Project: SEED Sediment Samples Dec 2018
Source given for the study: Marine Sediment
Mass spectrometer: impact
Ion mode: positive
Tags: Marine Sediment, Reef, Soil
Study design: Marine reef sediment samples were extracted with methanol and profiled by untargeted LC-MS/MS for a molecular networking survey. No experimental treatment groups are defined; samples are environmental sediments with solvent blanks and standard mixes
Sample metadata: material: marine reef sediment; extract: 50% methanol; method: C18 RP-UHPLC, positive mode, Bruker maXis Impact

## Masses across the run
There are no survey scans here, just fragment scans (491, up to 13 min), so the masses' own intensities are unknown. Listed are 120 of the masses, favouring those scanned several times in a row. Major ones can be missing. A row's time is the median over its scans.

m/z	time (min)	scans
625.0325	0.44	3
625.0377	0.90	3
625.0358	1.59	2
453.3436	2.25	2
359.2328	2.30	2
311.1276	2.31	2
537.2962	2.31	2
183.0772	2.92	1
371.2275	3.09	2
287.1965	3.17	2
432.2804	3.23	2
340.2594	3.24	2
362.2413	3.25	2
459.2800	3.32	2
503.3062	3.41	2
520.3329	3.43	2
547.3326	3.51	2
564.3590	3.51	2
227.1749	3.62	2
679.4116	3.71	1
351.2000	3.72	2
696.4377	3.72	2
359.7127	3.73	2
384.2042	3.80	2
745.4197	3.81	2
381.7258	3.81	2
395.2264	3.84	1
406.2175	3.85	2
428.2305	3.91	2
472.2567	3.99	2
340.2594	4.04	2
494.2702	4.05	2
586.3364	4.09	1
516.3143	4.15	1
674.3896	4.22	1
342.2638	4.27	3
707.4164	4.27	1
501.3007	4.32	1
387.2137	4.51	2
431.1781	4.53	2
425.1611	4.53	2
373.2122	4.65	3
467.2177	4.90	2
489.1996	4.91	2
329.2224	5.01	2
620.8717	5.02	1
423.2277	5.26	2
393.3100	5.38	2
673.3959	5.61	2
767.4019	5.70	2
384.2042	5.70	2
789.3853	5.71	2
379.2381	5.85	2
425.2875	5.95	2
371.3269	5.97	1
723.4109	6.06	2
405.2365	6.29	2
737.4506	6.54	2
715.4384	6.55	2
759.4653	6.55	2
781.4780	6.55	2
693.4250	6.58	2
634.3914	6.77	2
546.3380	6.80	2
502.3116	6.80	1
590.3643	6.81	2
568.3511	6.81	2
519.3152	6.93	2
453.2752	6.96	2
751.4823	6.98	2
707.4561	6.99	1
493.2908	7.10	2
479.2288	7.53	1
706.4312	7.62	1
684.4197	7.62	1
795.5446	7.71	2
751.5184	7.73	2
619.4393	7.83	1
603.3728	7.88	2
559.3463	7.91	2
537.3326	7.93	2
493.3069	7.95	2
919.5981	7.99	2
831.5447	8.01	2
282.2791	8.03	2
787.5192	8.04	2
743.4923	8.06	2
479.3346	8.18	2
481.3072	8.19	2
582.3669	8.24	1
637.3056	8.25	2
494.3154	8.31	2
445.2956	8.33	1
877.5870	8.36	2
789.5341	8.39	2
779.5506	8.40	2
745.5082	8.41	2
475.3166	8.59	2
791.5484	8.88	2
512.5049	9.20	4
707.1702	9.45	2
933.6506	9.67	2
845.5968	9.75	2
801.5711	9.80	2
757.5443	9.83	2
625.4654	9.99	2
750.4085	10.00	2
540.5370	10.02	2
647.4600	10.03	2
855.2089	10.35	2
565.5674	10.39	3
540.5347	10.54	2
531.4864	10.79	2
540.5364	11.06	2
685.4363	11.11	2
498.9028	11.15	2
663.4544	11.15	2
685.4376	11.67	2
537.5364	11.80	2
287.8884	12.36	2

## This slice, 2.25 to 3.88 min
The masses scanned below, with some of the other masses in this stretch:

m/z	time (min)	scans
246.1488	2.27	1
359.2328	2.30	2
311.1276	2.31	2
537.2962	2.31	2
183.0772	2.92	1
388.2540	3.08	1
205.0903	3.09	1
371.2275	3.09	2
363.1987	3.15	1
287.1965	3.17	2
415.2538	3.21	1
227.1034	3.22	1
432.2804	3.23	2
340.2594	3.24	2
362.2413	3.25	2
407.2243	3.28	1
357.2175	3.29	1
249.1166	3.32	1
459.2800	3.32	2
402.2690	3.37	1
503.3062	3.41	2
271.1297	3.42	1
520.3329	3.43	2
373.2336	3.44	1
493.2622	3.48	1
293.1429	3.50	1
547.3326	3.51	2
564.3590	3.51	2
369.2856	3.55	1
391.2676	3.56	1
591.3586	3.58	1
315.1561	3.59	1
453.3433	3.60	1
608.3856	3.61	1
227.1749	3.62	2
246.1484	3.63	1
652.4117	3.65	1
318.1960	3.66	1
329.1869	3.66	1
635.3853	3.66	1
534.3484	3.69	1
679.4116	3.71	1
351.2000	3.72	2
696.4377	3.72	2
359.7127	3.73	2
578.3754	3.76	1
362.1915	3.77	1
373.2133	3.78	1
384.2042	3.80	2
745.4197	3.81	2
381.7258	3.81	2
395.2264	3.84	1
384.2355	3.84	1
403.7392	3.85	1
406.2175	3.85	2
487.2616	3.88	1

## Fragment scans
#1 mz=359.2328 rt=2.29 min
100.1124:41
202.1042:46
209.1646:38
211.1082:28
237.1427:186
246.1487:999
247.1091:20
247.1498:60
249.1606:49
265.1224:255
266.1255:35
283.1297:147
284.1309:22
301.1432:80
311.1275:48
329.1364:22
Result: Candidate ion formulas, none certain: C21H31N2O3+, score 0.13.

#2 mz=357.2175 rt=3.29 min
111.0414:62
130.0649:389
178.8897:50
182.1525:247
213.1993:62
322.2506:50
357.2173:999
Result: Tentative composition C21H29N2O3+.

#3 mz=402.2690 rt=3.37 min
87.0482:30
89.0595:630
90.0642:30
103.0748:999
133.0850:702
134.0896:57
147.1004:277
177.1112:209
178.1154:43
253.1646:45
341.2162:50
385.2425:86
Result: [M+NH4]+ of C17H36O9, probably COCCOCCOCCOCCOCCOCCOCCOCCO. Class: Organooxygen compounds.
Possible structures for C17H36O9 [M+NH4]+ (probability):
  COCCOCCOCCOCCOCCOCCOCCOCCO, p=77%
  not listed, p=23%
Fragment ions:
  385.2425 C17H37O9+
  341.2162 C15H33O8+
  253.1646 C11H25O6+
  177.1112 C8H17O4+
  147.1004 C7H15O3+
  133.0850 C6H13O3+
  103.0748 C5H11O2+
  89.0595 C4H9O2+

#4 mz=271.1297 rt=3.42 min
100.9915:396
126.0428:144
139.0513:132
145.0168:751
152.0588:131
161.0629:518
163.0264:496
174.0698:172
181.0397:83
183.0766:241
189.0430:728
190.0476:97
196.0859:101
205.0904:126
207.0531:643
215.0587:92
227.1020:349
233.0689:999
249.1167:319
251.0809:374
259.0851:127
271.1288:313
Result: Likely calcium adduct ion: CaC9H24N2O3Na+.

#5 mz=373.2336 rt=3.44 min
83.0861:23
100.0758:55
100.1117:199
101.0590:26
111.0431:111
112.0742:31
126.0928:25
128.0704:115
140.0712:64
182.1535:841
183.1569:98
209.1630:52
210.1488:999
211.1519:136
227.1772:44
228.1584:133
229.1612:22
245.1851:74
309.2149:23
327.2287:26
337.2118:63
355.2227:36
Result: [M+H]+ of C18H32N2O6, probably O=C(O)CCCCC(=O)NCCCCCCNC(=O)CCCCC(=O)O.
Possible structures for C18H32N2O6 [M+H]+ (probability):
  O=C(O)CCCCC(=O)NCCCCCCNC(=O)CCCCC(=O)O, p=78%
  not listed, p=22%
Fragment ions:
  337.2118 C18H29N2O4+
  245.1851 C12H25N2O3+
  228.1584 C12H22NO3+
  210.1488 C12H20NO2+
  182.1535 C11H20NO+
  140.0712 C7H10NO2+
  128.0704 C6H10NO2+
  111.0431 C6H7O2+
  100.1117 C6H14N+
  100.0758 C5H10NO+

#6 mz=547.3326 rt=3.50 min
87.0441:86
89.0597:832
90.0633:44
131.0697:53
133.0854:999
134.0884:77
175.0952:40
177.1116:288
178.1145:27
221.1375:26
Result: [M+H]+ of C24H50O13, probably dodecaethylene glycol, OCCOCCOCCOCCOCCOCCOCCOCCOCCOCCOCCOCCO. Class: Organooxygen compounds.
Possible structures for C24H50O13 [M+H]+ (probability):
  dodecaethylene glycol, OCCOCCOCCOCCOCCOCCOCCOCCOCCOCCOCCOCCO, p=83%
  not listed, p=17%
Fragment ions:
  177.1116 C8H17O4+
  133.0854 C6H13O3+
  131.0697 C6H11O3+
  89.0597 C4H9O2+
  87.0441 C4H7O2+

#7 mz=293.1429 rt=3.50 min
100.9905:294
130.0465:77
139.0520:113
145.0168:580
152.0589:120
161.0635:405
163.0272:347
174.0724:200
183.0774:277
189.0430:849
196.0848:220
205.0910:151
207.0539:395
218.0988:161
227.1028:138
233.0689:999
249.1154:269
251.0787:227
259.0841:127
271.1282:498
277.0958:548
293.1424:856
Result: Likely calcium adduct ion: CaC15H25O3+.

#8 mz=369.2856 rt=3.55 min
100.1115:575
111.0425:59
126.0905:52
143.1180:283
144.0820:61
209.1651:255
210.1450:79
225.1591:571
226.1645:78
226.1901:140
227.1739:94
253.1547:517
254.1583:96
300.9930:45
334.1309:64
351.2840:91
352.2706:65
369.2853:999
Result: Low-mass fragments fit 143.1180 C7H15N2O+, 100.1115 C6H14N+. Candidate ion formulas, none certain: C19H37N4O3+, score 0.19.

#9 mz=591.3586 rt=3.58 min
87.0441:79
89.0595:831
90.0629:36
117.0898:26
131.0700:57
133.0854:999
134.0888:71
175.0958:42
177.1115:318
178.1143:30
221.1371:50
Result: Putatively HO-PEG13-OH (C26H54O14, [M+H]+): C(COCCOCCOCCOCCOCCOCCOCCOCCOCCOCCO)OCCOCCO.
Fragment ions:
  221.1371 C10H21O5+
  177.1115 C8H17O4+
  175.0958 C8H15O4+
  133.0854 C6H13O3+
  131.0700 C6H11O3+
  89.0595 C4H9O2+
  87.0441 C4H7O2+

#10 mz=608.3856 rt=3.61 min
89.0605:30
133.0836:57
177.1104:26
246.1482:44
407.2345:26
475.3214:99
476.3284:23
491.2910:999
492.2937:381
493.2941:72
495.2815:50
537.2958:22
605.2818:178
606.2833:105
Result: Comes out with scan 9, and together they fit one molecule, C26H54O14, as [M+H]+ there and [M+NH4]+ here. So this ion is probably C26H58NO14+.

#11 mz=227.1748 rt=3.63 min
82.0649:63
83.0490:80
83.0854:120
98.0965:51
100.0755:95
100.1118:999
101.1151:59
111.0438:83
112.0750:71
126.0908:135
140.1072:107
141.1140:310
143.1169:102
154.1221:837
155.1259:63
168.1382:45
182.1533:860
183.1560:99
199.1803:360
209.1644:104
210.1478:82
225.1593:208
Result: Tentatively 1,8-diazacyclotetradecane-2,7-dione, O=C1CCCCC(=O)NCCCCCCN1 (C12H22N2O2, [M+H]+).
Possible structures for C12H22N2O2 [M+H]+ (probability):
  1,8-diazacyclotetradecane-2,7-dione, O=C1CCCCC(=O)NCCCCCCN1, p=58%
  not listed, p=42%
Fragment ions:
  210.1478 C12H20NO2+
  209.1644 C12H21N2O+
  199.1803 C11H23N2O+
  182.1533 C11H20NO+
  168.1382 C10H18NO+
  154.1221 C9H16NO+
  140.1072 C8H14NO+
  126.0908 C7H12NO+
  112.0750 C6H10NO+
  111.0438 C6H7O2+
  100.1118 C6H14N+
  100.0755 C5H10NO+
  98.0965 C6H12N+
  83.0854 C6H11+
  83.0490 C5H7O+
  82.0649 C5H8N+

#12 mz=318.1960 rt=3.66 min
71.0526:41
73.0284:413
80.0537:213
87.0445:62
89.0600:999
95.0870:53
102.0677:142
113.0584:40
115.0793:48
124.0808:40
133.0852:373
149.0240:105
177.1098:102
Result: Low-mass fragments fit 89.0600 C4H9O2+, 87.0445 C4H7O2+, 73.0284 C3H5O2+. Often a marker: 89.0600 (polyethylene glycol unit); isomers are possible.

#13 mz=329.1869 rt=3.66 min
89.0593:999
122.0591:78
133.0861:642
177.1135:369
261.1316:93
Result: Low-mass fragments fit 133.0861 C6H13O3+, 89.0593 C4H9O2+. Often a marker: 133.0861 (polyethylene glycol unit), 89.0593 (polyethylene glycol unit); isomers are possible.

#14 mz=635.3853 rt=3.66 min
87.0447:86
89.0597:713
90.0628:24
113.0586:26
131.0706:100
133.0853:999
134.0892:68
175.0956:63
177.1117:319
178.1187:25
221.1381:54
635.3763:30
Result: [M+H]+ of C28H58O15, probably HO-PEG14-OH, OCCOCCOCCOCCOCCOCCOCCOCCOCCOCCOCCOCCOCCOCCO. Class: Organooxygen compounds.
Possible structures for C28H58O15 [M+H]+ (probability):
  HO-PEG14-OH, OCCOCCOCCOCCOCCOCCOCCOCCOCCOCCOCCOCCOCCOCCO, p=82%
  not listed, p=18%
Fragment ions:
  635.3763 C28H59O15+ precursor
  221.1381 C10H21O5+
  177.1117 C8H17O4+
  175.0956 C8H15O4+
  133.0853 C6H13O3+
  131.0706 C6H11O3+
  89.0597 C4H9O2+
  87.0447 C4H7O2+

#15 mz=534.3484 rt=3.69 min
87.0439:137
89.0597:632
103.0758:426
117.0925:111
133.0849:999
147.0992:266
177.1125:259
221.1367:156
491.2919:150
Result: [M+NH4]+ of C23H48O12, probably COCCOCCOCCOCCOCCOCCOCCOCCOCCOCCOCCO. Class: Organooxygen compounds.
Possible structures for C23H48O12 [M+NH4]+ (probability):
  COCCOCCOCCOCCOCCOCCOCCOCCOCCOCCOCCO, p=76%
  not listed, p=24%
Fragment ions:
  177.1125 C8H17O4+
  133.0849 C6H13O3+
  103.0758 C5H11O2+
  89.0597 C4H9O2+
  87.0439 C4H7O2+

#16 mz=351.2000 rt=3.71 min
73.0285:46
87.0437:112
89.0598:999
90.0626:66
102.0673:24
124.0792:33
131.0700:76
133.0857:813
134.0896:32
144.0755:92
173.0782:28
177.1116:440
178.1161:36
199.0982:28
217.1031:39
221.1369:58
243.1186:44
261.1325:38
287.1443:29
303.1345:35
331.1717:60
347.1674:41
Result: Low-mass fragments fit 133.0857 C6H13O3+, 131.0700 C6H11O3+, 89.0598 C4H9O2+, 87.0437 C4H7O2+. Often a marker: 133.0857 (polyethylene glycol unit), 89.0598 (polyethylene glycol unit); isomers are possible.

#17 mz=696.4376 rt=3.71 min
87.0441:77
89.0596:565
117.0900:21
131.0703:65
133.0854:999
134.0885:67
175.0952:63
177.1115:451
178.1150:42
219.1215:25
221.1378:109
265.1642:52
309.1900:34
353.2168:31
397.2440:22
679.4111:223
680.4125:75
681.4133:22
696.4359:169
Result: [M+NH4]+ of C30H62O16, probably HO-PEG15-OH, OCCOCCOCCOCCOCCOCCOCCOCCOCCOCCOCCOCCOCCOCCOCCO.
Possible structures for C30H62O16 [M+NH4]+ (probability):
  HO-PEG15-OH, OCCOCCOCCOCCOCCOCCOCCOCCOCCOCCOCCOCCOCCOCCOCCO, p=76%
  not listed, p=24%
Fragment ions:
  696.4359 C30H66NO16+ precursor
  679.4111 C30H63O16+
  265.1642 C12H25O6+
  221.1378 C10H21O5+
  177.1115 C8H17O4+
  175.0952 C8H15O4+
  133.0854 C6H13O3+
  131.0703 C6H11O3+
  89.0596 C4H9O2+
  87.0441 C4H7O2+

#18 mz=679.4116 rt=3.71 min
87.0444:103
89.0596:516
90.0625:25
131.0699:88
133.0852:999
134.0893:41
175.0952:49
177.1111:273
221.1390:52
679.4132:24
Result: Appears at about the same time as scan 17, and together they fit one molecule, C30H62O16, as [M+NH4]+ there and [M+H]+ here. Tentatively HO-PEG15-OH, OCCOCCOCCOCCOCCOCCOCCOCCOCCOCCOCCOCCOCCOCCOCCO (C30H62O16, [M+H]+). Class: Organooxygen compounds.
Possible structures for C30H62O16 [M+H]+ (probability):
  HO-PEG15-OH, OCCOCCOCCOCCOCCOCCOCCOCCOCCOCCOCCOCCOCCOCCOCCO, p=69%
  not listed, p=31%
Fragment ions:
  679.4132 C30H63O16+ precursor
  177.1111 C8H17O4+
  133.0852 C6H13O3+
  131.0699 C6H11O3+
  89.0596 C4H9O2+
  87.0444 C4H7O2+

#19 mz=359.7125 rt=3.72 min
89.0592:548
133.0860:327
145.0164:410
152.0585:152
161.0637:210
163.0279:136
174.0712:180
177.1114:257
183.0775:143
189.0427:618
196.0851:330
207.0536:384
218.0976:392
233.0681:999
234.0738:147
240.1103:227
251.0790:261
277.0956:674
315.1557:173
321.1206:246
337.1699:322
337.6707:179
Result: Low-mass fragments fit 133.0860 C6H13O3+, 89.0592 C4H9O2+. Often a marker: 133.0860 (polyethylene glycol unit), 89.0592 (polyethylene glycol unit); isomers are possible.

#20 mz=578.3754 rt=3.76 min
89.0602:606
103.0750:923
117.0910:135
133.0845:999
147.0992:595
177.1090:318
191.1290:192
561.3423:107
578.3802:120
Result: The ion is C25H56NO13+. This scan alone may not settle the call.

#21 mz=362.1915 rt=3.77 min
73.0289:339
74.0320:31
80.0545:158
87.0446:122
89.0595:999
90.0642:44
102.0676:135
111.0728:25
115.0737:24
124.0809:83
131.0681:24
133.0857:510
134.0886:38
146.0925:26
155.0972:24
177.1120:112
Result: Low-mass fragments fit 133.0857 C6H13O3+, 89.0595 C4H9O2+, 73.0289 C3H5O2+. Often a marker: 133.0857 (polyethylene glycol unit), 89.0595 (polyethylene glycol unit); isomers are possible.

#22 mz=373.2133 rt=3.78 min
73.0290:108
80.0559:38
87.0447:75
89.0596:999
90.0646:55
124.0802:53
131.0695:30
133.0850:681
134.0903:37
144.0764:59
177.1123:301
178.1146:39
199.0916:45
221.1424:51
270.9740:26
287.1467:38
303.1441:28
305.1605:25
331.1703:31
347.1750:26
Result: Likely magnesium adduct ion: MgC17H35NO4S+.

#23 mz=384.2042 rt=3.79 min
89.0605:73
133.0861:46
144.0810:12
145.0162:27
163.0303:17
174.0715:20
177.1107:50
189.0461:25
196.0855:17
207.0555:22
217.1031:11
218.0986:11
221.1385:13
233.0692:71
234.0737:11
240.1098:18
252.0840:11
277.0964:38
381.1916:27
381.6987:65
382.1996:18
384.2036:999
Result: Low-mass fragments fit 144.0810 C10H10N+, 133.0861 C6H13O3+. Often a marker: 133.0861 (polyethylene glycol unit); isomers are possible.

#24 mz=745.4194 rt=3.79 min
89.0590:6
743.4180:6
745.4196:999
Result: The ion is C32H66NaO17+. This ion alone may not settle the call.

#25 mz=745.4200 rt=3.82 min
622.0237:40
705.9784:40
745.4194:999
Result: Tentative composition C32H66NaO17+. This scan alone may not settle the call.

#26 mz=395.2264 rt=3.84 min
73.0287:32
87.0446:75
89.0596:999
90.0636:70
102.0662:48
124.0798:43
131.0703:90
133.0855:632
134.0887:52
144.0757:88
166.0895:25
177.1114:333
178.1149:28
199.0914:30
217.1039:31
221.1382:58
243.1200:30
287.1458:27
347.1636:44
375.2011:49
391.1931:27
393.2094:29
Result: Likely magnesium adduct ion: MgC18H33N3O5+.

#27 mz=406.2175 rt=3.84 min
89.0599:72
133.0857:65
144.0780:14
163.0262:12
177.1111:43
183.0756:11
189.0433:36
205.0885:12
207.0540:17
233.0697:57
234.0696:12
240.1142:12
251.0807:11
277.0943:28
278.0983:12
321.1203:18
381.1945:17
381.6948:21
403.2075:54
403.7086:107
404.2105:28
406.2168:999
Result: Low-mass fragments fit 133.0857 C6H13O3+, 89.0599 C4H9O2+. Often a marker: 133.0857 (polyethylene glycol unit), 89.0599 (polyethylene glycol unit); isomers are possible.

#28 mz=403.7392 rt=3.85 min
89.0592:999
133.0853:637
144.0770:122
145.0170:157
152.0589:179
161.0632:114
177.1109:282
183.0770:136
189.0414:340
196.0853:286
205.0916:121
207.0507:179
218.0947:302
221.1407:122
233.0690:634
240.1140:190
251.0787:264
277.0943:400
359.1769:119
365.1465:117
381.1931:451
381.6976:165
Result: Low-mass fragments fit 133.0853 C6H13O3+, 89.0592 C4H9O2+. Often a marker: 133.0853 (polyethylene glycol unit), 89.0592 (polyethylene glycol unit); isomers are possible.

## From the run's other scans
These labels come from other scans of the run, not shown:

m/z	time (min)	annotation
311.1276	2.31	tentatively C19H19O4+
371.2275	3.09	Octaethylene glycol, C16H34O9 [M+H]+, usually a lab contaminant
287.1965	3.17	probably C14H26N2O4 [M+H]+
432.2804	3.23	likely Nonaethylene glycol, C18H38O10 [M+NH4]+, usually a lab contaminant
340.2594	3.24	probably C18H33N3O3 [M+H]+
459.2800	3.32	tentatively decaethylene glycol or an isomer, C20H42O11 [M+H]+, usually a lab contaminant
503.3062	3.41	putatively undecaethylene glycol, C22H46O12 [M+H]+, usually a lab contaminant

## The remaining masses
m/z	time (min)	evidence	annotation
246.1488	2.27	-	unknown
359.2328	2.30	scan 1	unknown
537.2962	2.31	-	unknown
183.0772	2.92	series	likely a PEG-type polymer or detergent, in a series 44.026 Da apart in neutral mass
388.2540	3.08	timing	probably [M+NH4]+ of the molecule that gives 371.2275 (Octaethylene glycol), usually a lab contaminant
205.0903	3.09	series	likely a PEG-type polymer or detergent, in a series 44.026 Da apart in neutral mass
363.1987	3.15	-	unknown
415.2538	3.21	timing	probably [M+H]+ of the molecule that gives 432.2804 (likely Nonaethylene glycol), usually a lab contaminant
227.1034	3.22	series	likely a PEG-type polymer or detergent, in a series 44.026 Da apart in neutral mass
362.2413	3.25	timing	probably [M+Na]+ of the molecule that gives 340.2594 (C18H33N3O3)
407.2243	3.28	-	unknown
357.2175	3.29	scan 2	tentatively C21H29N2O3+
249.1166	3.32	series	likely a PEG-type polymer or detergent, in a series 44.026 Da apart in neutral mass
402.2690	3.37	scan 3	likely COCCOCCOCCOCCOCCOCCOCCOCCO, C17H36O9 [M+NH4]+, usually a lab contaminant
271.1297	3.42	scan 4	probably a calcium adduct ion, in a PEG-type series, so probably a contaminant
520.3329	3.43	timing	probably [M+NH4]+ of the molecule that gives 503.3062 (putatively undecaethylene glycol), usually a lab contaminant
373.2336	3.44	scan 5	likely O=C(O)CCCCC(=O)NCCCCCCNC(=O)CCCCC(=O)O, C18H32N2O6 [M+H]+, usually a lab contaminant
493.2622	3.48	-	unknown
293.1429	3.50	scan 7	probably a calcium adduct ion, in a PEG-type series, so probably a contaminant
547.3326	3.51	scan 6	likely dodecaethylene glycol, C24H50O13 [M+H]+, usually a lab contaminant
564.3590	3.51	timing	probably [M+NH4]+ of the molecule that gives 547.3326 (likely dodecaethylene glycol), usually a lab contaminant
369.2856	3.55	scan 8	unknown
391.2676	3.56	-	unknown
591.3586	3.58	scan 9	putatively HO-PEG13-OH, C26H54O14 [M+H]+, usually a lab contaminant
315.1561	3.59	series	likely a PEG-type polymer or detergent, in a series 44.026 Da apart in neutral mass
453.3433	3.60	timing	probably [2M+H]+ of the molecule that gives 227.1749 (tentatively 1,8-diazacyclotetradecane-2,7-dione), usually a lab contaminant
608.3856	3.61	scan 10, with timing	probably [M+NH4]+ of the molecule that gives 591.3586 (putatively HO-PEG13-OH), usually a lab contaminant
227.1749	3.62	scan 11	tentatively 1,8-diazacyclotetradecane-2,7-dione, C12H22N2O2 [M+H]+, usually a lab contaminant
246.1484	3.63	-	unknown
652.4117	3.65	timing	probably [M+NH4]+ of the molecule that gives 635.3853 (likely HO-PEG14-OH), usually a lab contaminant
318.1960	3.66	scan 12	unknown
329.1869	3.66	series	likely a PEG-type polymer or detergent, in a series 44.026 Da apart in neutral mass
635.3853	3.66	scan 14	likely HO-PEG14-OH, C28H58O15 [M+H]+, usually a lab contaminant
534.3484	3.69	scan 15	likely COCCOCCOCCOCCOCCOCCOCCOCCOCCOCCOCCO, C23H48O12 [M+NH4]+, usually a lab contaminant
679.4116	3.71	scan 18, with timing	probably [M+H]+ of the molecule that gives 696.4377 (likely HO-PEG15-OH), usually a lab contaminant
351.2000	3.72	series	likely a PEG-type polymer or detergent, in a series 44.026 Da apart in neutral mass
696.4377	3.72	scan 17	likely HO-PEG15-OH, C30H62O16 [M+NH4]+, usually a lab contaminant
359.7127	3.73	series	likely a PEG-type polymer or detergent, in a series 44.026 Da apart in neutral mass
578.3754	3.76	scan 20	probably C25H56NO13+
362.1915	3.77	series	likely a PEG-type polymer or detergent, in a series 44.026 Da apart in neutral mass
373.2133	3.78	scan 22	probably a magnesium adduct ion, in a PEG-type series, so probably a contaminant
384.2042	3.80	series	likely a PEG-type polymer or detergent, in a series 44.026 Da apart in neutral mass
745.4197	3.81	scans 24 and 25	probably C32H66NaO17+
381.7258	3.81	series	likely a PEG-type polymer or detergent, in a series 44.026 Da apart in neutral mass
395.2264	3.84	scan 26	probably a magnesium adduct ion, in a PEG-type series, so probably a contaminant
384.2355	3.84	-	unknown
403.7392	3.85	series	likely a PEG-type polymer or detergent, in a series 44.026 Da apart in neutral mass
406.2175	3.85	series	likely a PEG-type polymer or detergent, in a series 44.026 Da apart in neutral mass
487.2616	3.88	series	likely a PEG-type polymer or detergent, in a series 44.026 Da apart in neutral mass

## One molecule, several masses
- At 3.09 min, 2 masses probably come from one molecule, Octaethylene glycol (C16H34O9), usually a lab contaminant: 371.2275 [M+H]+ and 388.2540 [M+NH4]+.
- At 3.23 min, 2 masses probably come from one molecule, likely Nonaethylene glycol (C18H38O10), usually a lab contaminant: 432.2804 [M+NH4]+ and 415.2538 [M+H]+.
- At 3.24 min, 2 masses probably come from one molecule, C18H33N3O3: 340.2594 [M+H]+ and 362.2413 [M+Na]+.
- At 3.41 min, 2 masses probably come from one molecule, putatively undecaethylene glycol (C22H46O12), usually a lab contaminant: 503.3062 [M+H]+ and 520.3329 [M+NH4]+.
- At 3.51 min, 2 masses probably come from one molecule, likely dodecaethylene glycol (C24H50O13), usually a lab contaminant: 547.3326 [M+H]+ and 564.3590 [M+NH4]+.
- At 3.58 min, 2 masses probably come from one molecule, putatively HO-PEG13-OH (C26H54O14), usually a lab contaminant: 591.3586 [M+H]+ and 608.3856 [M+NH4]+.
- At 3.62 min, 2 masses probably come from one molecule, tentatively 1,8-diazacyclotetradecane-2,7-dione (C12H22N2O2), usually a lab contaminant: 227.1749 [M+H]+ and 453.3433 [2M+H]+.
- At 3.66 min, 2 masses probably come from one molecule, likely HO-PEG14-OH (C28H58O15), usually a lab contaminant: 635.3853 [M+H]+ and 652.4117 [M+NH4]+.
- At 3.72 min, 2 masses probably come from one molecule, likely HO-PEG15-OH (C30H62O16), usually a lab contaminant: 696.4377 [M+NH4]+ and 679.4116 [M+H]+.